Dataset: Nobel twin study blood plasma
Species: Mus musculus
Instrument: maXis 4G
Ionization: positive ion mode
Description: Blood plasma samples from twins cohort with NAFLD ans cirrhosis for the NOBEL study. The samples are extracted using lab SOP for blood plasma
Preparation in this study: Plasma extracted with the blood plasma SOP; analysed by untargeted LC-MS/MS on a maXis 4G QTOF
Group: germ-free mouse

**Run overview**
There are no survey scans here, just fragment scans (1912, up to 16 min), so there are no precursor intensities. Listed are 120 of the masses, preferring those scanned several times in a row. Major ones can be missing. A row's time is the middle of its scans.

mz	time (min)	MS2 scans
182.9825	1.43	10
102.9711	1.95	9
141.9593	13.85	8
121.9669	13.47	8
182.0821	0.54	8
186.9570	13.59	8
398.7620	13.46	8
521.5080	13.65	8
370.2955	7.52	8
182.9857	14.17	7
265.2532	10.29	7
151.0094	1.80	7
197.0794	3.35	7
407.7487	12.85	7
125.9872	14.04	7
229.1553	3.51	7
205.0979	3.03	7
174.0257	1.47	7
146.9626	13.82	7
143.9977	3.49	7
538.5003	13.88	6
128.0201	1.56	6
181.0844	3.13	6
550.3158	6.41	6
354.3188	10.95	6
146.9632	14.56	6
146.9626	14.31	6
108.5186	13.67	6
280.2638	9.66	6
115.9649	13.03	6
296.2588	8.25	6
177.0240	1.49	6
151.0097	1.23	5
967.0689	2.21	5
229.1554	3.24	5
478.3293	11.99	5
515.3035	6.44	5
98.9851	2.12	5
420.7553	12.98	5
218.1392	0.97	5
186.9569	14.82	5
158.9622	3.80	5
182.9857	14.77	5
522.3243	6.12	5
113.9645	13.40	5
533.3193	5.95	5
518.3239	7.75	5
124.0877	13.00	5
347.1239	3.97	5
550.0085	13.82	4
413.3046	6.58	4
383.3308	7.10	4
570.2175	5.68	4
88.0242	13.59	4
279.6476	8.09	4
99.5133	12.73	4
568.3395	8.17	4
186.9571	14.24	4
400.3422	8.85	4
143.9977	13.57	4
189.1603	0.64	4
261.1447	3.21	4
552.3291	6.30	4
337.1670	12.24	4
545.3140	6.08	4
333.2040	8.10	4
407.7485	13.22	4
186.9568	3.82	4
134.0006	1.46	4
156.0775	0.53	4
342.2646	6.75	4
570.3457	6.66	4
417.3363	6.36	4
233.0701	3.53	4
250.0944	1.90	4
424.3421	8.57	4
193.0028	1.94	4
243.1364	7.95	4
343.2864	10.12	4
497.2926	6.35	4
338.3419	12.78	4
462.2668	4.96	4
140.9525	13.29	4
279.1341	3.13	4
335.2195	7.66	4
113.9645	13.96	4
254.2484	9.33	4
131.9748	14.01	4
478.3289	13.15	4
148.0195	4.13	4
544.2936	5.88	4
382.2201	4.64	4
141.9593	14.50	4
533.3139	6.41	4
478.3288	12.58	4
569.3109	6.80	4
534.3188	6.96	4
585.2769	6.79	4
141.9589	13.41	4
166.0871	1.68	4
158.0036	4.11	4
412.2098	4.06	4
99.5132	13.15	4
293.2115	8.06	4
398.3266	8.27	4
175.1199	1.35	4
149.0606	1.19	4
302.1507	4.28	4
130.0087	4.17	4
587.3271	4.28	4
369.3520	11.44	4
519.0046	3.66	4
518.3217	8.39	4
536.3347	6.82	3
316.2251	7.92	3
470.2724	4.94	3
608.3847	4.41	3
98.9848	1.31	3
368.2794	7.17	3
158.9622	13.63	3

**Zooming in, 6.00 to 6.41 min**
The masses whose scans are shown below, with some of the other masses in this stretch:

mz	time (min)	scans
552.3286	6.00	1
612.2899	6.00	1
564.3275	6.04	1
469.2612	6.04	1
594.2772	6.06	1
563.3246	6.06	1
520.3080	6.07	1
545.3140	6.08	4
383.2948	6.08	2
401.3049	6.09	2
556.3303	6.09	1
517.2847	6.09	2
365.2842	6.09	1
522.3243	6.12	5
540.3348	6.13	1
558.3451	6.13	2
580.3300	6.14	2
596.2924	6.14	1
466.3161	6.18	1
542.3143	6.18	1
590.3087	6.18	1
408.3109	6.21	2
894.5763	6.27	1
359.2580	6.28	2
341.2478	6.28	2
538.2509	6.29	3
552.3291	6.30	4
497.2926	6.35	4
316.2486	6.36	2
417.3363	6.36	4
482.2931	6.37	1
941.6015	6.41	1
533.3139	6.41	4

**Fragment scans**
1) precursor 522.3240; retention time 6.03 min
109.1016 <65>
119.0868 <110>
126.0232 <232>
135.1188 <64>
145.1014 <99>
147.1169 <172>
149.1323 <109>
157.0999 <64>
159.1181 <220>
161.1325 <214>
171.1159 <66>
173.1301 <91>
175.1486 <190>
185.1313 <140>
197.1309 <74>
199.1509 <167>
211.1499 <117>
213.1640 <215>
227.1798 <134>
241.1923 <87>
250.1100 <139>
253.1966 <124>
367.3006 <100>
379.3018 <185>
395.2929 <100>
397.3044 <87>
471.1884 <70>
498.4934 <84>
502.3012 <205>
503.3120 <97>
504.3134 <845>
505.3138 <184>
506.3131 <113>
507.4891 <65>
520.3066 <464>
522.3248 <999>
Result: Best ion formula, uncertain: C29H48NO5S+. A better scan would help confirm this.

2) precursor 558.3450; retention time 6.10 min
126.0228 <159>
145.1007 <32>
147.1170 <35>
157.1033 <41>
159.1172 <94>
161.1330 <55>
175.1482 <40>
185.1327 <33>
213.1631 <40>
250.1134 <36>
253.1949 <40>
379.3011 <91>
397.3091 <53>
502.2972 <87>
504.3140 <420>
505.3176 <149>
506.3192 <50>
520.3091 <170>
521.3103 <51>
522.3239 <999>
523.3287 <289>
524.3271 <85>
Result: C29H52NO7S+; most likely C29H51NO7S as [M+H]+. No structure assigned.

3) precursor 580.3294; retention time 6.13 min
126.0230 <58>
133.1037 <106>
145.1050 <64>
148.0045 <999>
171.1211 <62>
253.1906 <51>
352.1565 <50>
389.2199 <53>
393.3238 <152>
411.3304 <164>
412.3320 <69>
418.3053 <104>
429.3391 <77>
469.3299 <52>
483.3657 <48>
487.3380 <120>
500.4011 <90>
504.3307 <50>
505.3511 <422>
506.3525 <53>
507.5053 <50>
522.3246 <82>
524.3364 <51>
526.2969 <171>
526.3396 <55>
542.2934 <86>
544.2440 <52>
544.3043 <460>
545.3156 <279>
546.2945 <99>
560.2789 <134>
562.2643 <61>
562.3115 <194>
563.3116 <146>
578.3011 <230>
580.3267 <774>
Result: C29H51NNaO7S+; most likely C29H51NO7S as [M+Na]+. No structure assigned. Class: Steroids and steroid derivatives.
Candidates for C29H51NO7S [M+Na]+, with the chance of each: CC(CCCC(C)C1CCC2C3C(O)CC4CC(O)CC(O)C4(C)C3CCC12C)C(=O)NCCS(=O)(=O)O: 0.05 | COC1CC2CCC(C(O)CC3CC(O)CCC32C)C2CCC(C(C)CCC(=O)NCCS(=O)(=O)O)C12C: 0.04 | CC(CCC(O)C(C)C(=O)NCCS(=O)(=O)O)C1CCC2C3CCC4CC(O)CCC4(C)C3CC(O)C12C (in silico): 0.04 | something else: 0.87
Annotated peaks: 126.0230: C2H8NO3S+ | 145.1050: C8H17S+ | 171.1211: C10H19S+ | 352.1565: C16H27NNaO4S+ | 393.3238: C21H45O6+ | 429.3391: C28H45O3+ | 469.3299: C28H46NaO4+ | 504.3307: C27H47NNaO6+ (C2H4OS lost) | 505.3511: C28H50NaO6+ (CHNOS lost) | 580.3267: precursor

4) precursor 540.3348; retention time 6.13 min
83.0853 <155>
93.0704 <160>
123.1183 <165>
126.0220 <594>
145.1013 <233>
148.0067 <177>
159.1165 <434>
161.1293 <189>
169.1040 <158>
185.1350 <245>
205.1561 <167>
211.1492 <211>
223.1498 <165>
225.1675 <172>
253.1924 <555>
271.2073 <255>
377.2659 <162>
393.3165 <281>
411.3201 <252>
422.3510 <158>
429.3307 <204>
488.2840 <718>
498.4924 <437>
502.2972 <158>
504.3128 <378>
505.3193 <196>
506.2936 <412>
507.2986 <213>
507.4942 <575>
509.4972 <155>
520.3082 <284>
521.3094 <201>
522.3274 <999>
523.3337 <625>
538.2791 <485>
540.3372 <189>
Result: Elutes with scan 2, and together they fit one molecule, C29H51NO7S, as [M+H]+ there and [M+H-H2O]+ here. The ion is then C29H50NO6S+.
Annotated peaks: 83.0853: C6H11+ | 93.0704: C7H9+ | 123.1183: C9H15+ | 126.0220: C2H8NO3S+ | 145.1013: C11H13+ | 148.0067: C4H6NO3S+ | 159.1165: C12H15+ | 211.1492: C16H19+ | 223.1498: C17H19+ | 225.1675: C14H25S+ | 271.2073: C19H27O+ | 393.3165: C28H41O+ | 488.2840: C28H42NO4S+ | 506.2936: C28H44NO5S+ | 522.3274: C29H48NO5S+ (H2O lost) | 523.3337: C29H49NO5S+• | 540.3372: precursor

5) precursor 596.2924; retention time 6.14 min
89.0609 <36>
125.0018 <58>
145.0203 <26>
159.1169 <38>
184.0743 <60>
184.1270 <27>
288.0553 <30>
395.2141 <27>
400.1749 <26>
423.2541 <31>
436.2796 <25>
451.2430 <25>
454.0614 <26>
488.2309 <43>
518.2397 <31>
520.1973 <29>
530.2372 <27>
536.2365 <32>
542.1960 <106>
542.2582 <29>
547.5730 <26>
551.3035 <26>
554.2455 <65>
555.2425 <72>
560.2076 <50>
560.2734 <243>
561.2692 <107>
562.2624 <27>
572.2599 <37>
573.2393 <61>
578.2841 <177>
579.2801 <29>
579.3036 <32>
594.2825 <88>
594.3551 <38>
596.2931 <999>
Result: Losses from the precursor: H2O to 578.2841, 2 H2O to 560.2734. Fragments with one fitting formula: 159.1169 C12H15+, 89.0609 C4H9O2+.

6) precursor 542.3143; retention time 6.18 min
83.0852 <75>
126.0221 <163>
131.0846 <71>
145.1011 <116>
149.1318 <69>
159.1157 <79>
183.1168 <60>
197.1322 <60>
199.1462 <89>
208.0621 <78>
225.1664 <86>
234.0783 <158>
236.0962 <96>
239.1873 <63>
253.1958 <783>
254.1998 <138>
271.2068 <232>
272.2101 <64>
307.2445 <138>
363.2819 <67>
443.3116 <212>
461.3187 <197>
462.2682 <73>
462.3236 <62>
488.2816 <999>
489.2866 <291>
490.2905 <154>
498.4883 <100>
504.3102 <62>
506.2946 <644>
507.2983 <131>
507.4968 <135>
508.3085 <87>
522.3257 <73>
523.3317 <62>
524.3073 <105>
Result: C28H48NO7S+; most likely C28H47NO7S as [M+H]+. No structure assigned. Class: Steroids and steroid derivatives.
Candidates for C28H47NO7S [M+H]+, with the chance of each: CC(C=CC(C)C1CCC2C3C(O)CC4CC(O)CCC4(C)C3CC(O)C12C)C(=O)NCCS(=O)(=O)O (in silico): 0.15 | something else: 0.85
Annotated peaks: 83.0852: C6H11+ | 126.0221: C2H8NO3S+ | 145.1011: C11H13+ | 183.1168: C14H15+ | 208.0621: C10H10NO4+ | 234.0783: C12H12NO4+ | 236.0962: C9H18NO4S+ | 253.1958: C19H25+ | 271.2068: C19H27O+ | 462.2682: C26H40NO4S+ | 488.2816: C25H44O7S+• | 506.2946: C28H44NO5S+ (2 H2O lost) | 524.3073: C28H46NO6S+ (H2O lost)

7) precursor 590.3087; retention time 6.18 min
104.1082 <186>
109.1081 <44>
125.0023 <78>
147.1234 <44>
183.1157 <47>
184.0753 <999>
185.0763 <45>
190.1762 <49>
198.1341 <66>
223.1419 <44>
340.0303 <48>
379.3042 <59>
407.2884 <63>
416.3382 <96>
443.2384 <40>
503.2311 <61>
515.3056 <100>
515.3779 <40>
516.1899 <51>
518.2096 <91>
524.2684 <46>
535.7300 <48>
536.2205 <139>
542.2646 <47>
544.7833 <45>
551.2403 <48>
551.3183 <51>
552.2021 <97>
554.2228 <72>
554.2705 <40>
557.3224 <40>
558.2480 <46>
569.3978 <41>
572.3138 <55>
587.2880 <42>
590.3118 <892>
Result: Best ion formula, uncertain: C28H49NO10P+.

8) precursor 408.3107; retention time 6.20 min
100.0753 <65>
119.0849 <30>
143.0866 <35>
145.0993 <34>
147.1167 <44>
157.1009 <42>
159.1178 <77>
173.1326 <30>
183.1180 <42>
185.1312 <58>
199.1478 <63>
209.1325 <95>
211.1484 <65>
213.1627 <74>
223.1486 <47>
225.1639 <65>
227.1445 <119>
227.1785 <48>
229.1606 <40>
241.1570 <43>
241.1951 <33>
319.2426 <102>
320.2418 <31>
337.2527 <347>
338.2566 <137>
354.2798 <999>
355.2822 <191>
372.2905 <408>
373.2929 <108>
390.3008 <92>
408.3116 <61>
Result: Level 3: related to the [M+H]+ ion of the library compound, CC(CCC(=O)OCCN)C1CCC2C3C(O)CC4CC(O)CCC4(C)C3CC(O)C12C, with -C2H4O (-44.0262 Da). Likely C24H41NO4, observed as [M+H]+. The scaffold is a hypothesis.
Annotated peaks: 100.0753: C5H10NO+ | 143.0866: C11H11+ | 147.1167: C11H15+ | 159.1178: C12H15+ | 173.1326: C13H17+ | 183.1180: C14H15+ | 209.1325: C16H17+ | 211.1484: C16H19+ | 223.1486: C17H19+ | 319.2426: C24H31+ | 337.2527: C24H33O+ | 354.2798: C24H36NO+ (3 H2O lost) | 372.2905: C24H38NO2+ (2 H2O lost) | 390.3008: C24H40NO3+ (H2O lost) | 408.3116: precursor

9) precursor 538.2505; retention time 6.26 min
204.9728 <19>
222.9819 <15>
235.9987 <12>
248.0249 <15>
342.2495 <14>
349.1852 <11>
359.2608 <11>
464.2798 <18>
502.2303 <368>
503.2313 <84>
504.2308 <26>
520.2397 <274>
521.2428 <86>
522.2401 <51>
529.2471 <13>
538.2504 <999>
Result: Ion C27H34FN7O2P+; neutral C27H33FN7O2P, RDBE 15; structure open.
Annotated peaks: 504.2308: C26H31N7O2P+ (CH3F lost)

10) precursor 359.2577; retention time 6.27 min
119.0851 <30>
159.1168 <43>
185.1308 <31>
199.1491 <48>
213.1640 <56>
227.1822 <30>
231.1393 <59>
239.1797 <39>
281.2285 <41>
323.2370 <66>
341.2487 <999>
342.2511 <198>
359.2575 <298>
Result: The ion is C23H35O3+. Class: Steroids and steroid derivatives.
Annotated peaks: 159.1168: C12H15+ | 199.1491: C15H19+ | 213.1640: C16H21+ | 231.1393: C15H19O2+ | 281.2285: C21H29+ (C2H6O3 lost) | 323.2370: C23H31O+ (2 H2O lost) | 341.2487: C23H33O2+ (H2O lost) | 359.2575: precursor

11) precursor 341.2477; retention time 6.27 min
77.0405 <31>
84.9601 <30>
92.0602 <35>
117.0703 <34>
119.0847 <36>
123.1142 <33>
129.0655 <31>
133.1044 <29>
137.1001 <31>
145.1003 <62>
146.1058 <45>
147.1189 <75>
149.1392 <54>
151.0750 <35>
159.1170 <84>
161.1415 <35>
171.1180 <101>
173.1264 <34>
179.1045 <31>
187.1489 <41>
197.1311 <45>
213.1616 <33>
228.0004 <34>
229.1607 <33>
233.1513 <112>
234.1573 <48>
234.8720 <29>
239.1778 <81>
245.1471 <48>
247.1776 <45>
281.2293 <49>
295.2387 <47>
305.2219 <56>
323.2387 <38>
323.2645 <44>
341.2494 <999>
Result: The ion is C23H33O2+.

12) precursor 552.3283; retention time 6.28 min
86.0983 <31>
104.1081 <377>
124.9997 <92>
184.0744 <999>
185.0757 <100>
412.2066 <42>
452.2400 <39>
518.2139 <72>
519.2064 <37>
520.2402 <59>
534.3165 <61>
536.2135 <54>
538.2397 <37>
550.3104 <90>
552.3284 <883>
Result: C26H51NO9P+; most likely C26H50NO9P as [M+H]+. No structure assigned. Class: Glycerophospholipids. A better scan would help confirm this.
Annotated peaks: 104.1081: C5H14NO+ | 124.9997: C2H6O4P+ | 184.0744: C5H15NO4P+ | 552.3284: precursor

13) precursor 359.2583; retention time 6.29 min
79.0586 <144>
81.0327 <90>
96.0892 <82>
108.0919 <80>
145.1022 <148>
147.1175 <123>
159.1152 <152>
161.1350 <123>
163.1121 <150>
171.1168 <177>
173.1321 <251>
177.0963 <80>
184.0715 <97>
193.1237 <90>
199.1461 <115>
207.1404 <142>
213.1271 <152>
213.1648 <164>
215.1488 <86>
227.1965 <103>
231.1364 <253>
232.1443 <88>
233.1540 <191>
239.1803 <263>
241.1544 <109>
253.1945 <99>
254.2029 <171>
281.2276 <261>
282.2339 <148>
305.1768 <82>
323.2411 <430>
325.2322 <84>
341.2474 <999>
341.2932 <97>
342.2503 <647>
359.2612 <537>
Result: The ion is C23H35O3+.
Annotated peaks: 145.1022: C11H13+ | 147.1175: C11H15+ | 163.1121: C11H15O+ | 171.1168: C13H15+ | 193.1237: C12H17O2+ | 213.1271: C15H17O+ | 213.1648: C16H21+ | 233.1540: C15H21O2+ | 239.1803: C18H23+ | 254.2029: C19H26+• | 281.2276: C21H29+ (C2H6O3 lost) | 282.2339: C21H30+• | 341.2474: C23H33O2+ (H2O lost) | 359.2612: precursor

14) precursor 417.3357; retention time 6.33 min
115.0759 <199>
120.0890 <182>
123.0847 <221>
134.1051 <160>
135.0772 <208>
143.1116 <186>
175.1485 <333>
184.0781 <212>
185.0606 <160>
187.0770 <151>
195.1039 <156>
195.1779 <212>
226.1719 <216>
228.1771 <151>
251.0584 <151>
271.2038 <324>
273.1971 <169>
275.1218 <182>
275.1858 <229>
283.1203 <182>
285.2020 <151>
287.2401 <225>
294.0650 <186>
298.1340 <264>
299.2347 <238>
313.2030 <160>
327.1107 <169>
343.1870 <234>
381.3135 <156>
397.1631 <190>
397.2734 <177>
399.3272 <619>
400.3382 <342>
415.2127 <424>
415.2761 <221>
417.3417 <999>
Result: Losses from the precursor: H2O to 399.3272. Fragments with one fitting formula: 115.0759 C6H11O2+.

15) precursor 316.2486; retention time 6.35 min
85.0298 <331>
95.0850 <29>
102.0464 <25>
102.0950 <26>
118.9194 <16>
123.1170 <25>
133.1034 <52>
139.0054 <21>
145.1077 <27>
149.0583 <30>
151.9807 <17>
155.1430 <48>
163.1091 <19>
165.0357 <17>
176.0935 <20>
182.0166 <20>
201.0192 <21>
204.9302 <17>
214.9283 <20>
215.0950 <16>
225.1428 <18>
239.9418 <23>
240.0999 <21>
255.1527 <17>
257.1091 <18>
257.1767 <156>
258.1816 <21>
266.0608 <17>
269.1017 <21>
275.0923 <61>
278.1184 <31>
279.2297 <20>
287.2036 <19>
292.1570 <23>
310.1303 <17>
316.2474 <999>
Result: Losses from the precursor: C3H9N to 257.1767. Fragments with one fitting formula: 123.1170 C9H15+.

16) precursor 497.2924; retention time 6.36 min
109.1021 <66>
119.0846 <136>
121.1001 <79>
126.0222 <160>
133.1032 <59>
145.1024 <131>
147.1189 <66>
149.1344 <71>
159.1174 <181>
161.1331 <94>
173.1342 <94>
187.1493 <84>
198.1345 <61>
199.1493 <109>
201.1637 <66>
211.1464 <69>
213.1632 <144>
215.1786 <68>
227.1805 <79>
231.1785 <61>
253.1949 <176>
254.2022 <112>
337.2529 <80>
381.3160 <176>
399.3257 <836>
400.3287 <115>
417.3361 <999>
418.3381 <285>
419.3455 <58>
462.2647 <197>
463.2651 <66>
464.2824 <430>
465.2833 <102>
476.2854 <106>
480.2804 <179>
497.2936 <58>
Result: Tentatively 5b-Cyprinol sulfate, CC(CCCC(CO)COS(=O)(=O)O)C1CCC2C3C(O)CC4CC(O)CCC4(C)C3CC(O)C12C or a related isomer (C27H48O8S, [M+H-2H2O]+). Class: Steroids and steroid derivatives.
Annotated peaks: 109.1021: C8H13+ | 145.1024: C11H13+ | 159.1174: C12H15+ | 161.1331: C12H17+ | 173.1342: C13H17+ | 187.1493: C14H19+ | 199.1493: C15H19+ | 201.1637: C15H21+ | 227.1805: C17H23+ | 231.1785: C13H27OS+ | 253.1949: C19H25+ | 337.2529: C24H33O+ | 399.3257: C27H43O2+ (H2O4S lost) | 417.3361: C27H45O3+ (SO3 lost) | 497.2936: precursor

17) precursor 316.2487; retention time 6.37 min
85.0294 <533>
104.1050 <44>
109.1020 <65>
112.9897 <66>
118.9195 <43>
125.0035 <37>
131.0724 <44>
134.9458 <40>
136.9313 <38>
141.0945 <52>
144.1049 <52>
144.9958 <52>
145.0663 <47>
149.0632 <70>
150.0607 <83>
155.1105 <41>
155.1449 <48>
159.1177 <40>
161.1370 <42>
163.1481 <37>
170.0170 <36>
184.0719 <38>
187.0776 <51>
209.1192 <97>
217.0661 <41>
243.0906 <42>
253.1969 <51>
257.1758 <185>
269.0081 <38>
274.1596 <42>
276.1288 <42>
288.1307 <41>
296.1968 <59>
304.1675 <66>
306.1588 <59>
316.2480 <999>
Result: The ion is C17H34NO4+. Class: Fatty Acyls.
Annotated peaks: 85.0294: C4H5O2+ | 109.1020: C8H13+ | 145.0663: C10H9O+ | 159.1177: C12H15+ | 163.1481: C12H19+ | 257.1758: C14H25O4+ (C3H9N lost) | 316.2480: precursor

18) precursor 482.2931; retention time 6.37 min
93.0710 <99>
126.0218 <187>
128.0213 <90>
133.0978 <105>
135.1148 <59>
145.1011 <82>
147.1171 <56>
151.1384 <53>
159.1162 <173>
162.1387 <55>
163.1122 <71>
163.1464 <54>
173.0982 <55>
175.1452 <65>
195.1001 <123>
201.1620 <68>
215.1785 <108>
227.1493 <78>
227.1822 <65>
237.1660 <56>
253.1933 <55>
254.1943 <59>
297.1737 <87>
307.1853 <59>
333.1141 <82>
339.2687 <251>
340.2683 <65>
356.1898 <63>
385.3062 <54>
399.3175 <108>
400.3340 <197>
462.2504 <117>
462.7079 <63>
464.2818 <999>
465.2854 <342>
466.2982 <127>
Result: Fragments with one fitting formula: 147.1171 C11H15+, 145.1011 C11H13+, 133.0978 C5H13N2O2+, 93.0710 C7H9+.

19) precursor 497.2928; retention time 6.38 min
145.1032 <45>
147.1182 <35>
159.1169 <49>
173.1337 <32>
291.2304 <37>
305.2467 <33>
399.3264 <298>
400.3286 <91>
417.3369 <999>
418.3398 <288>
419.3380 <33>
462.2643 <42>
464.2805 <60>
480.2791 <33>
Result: [M+H-2H2O]+ of C27H48O8S: 5b-Cyprinol sulfate, CC(CCCC(CO)COS(=O)(=O)O)C1CCC2C3C(O)CC4CC(O)CCC4(C)C3CC(O)C12C, or an isomer much like it. Class: Steroids and steroid derivatives.
Annotated peaks: 159.1169: C12H15+ | 399.3264: C27H43O2+ (H2O4S lost) | 417.3369: C27H45O3+ (SO3 lost)

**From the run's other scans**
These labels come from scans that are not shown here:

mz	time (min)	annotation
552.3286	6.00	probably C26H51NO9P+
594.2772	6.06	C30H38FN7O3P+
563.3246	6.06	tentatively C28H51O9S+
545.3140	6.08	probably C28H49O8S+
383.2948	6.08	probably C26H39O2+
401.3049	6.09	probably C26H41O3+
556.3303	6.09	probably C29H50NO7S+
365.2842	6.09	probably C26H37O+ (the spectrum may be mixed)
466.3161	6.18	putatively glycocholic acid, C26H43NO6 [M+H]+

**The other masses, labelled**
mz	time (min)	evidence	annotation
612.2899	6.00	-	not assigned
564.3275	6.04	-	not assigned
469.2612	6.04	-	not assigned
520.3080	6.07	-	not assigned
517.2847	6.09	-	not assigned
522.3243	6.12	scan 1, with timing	probably [M+H-2H2O]+ of the molecule that gives 558.3451 (C29H51NO7S)
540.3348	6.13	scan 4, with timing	probably [M+H-H2O]+ of the molecule that gives 558.3451 (C29H51NO7S)
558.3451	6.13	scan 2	probably C29H51NO7S [M+H]+
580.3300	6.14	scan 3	probably C29H51NO7S [M+Na]+
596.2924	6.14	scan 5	not assigned
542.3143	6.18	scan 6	probably C28H47NO7S [M+H]+
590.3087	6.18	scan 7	tentatively C28H49NO10P+
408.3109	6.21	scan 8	probably C24H41NO4 [M+H]+
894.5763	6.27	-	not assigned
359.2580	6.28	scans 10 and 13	C23H35O3+
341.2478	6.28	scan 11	probably C23H33O2+
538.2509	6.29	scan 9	C27H34FN7O2P+
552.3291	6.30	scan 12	probably C26H50NO9P [M+H]+
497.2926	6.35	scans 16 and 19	5b-Cyprinol sulfate or an isomer, C27H48O8S [M+H-2H2O]+
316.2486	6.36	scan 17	C17H34NO4+
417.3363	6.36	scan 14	not assigned
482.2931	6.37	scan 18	not assigned
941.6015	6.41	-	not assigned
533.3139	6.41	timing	probably [M+H]+ of the molecule that gives 497.2926 (5b-Cyprinol sulfate or an isomer)

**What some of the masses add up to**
- At 6.13 min, 3 masses probably come from one molecule, C29H51NO7S: 558.3451 [M+H]+, 540.3348 [M+H-H2O]+ and 522.3243 [M+H-2H2O]+.
- At 6.35 min, 2 masses probably come from one molecule, 5b-Cyprinol sulfate or an isomer (C27H48O8S): 497.2926 [M+H-2H2O]+ and 533.3139 [M+H]+.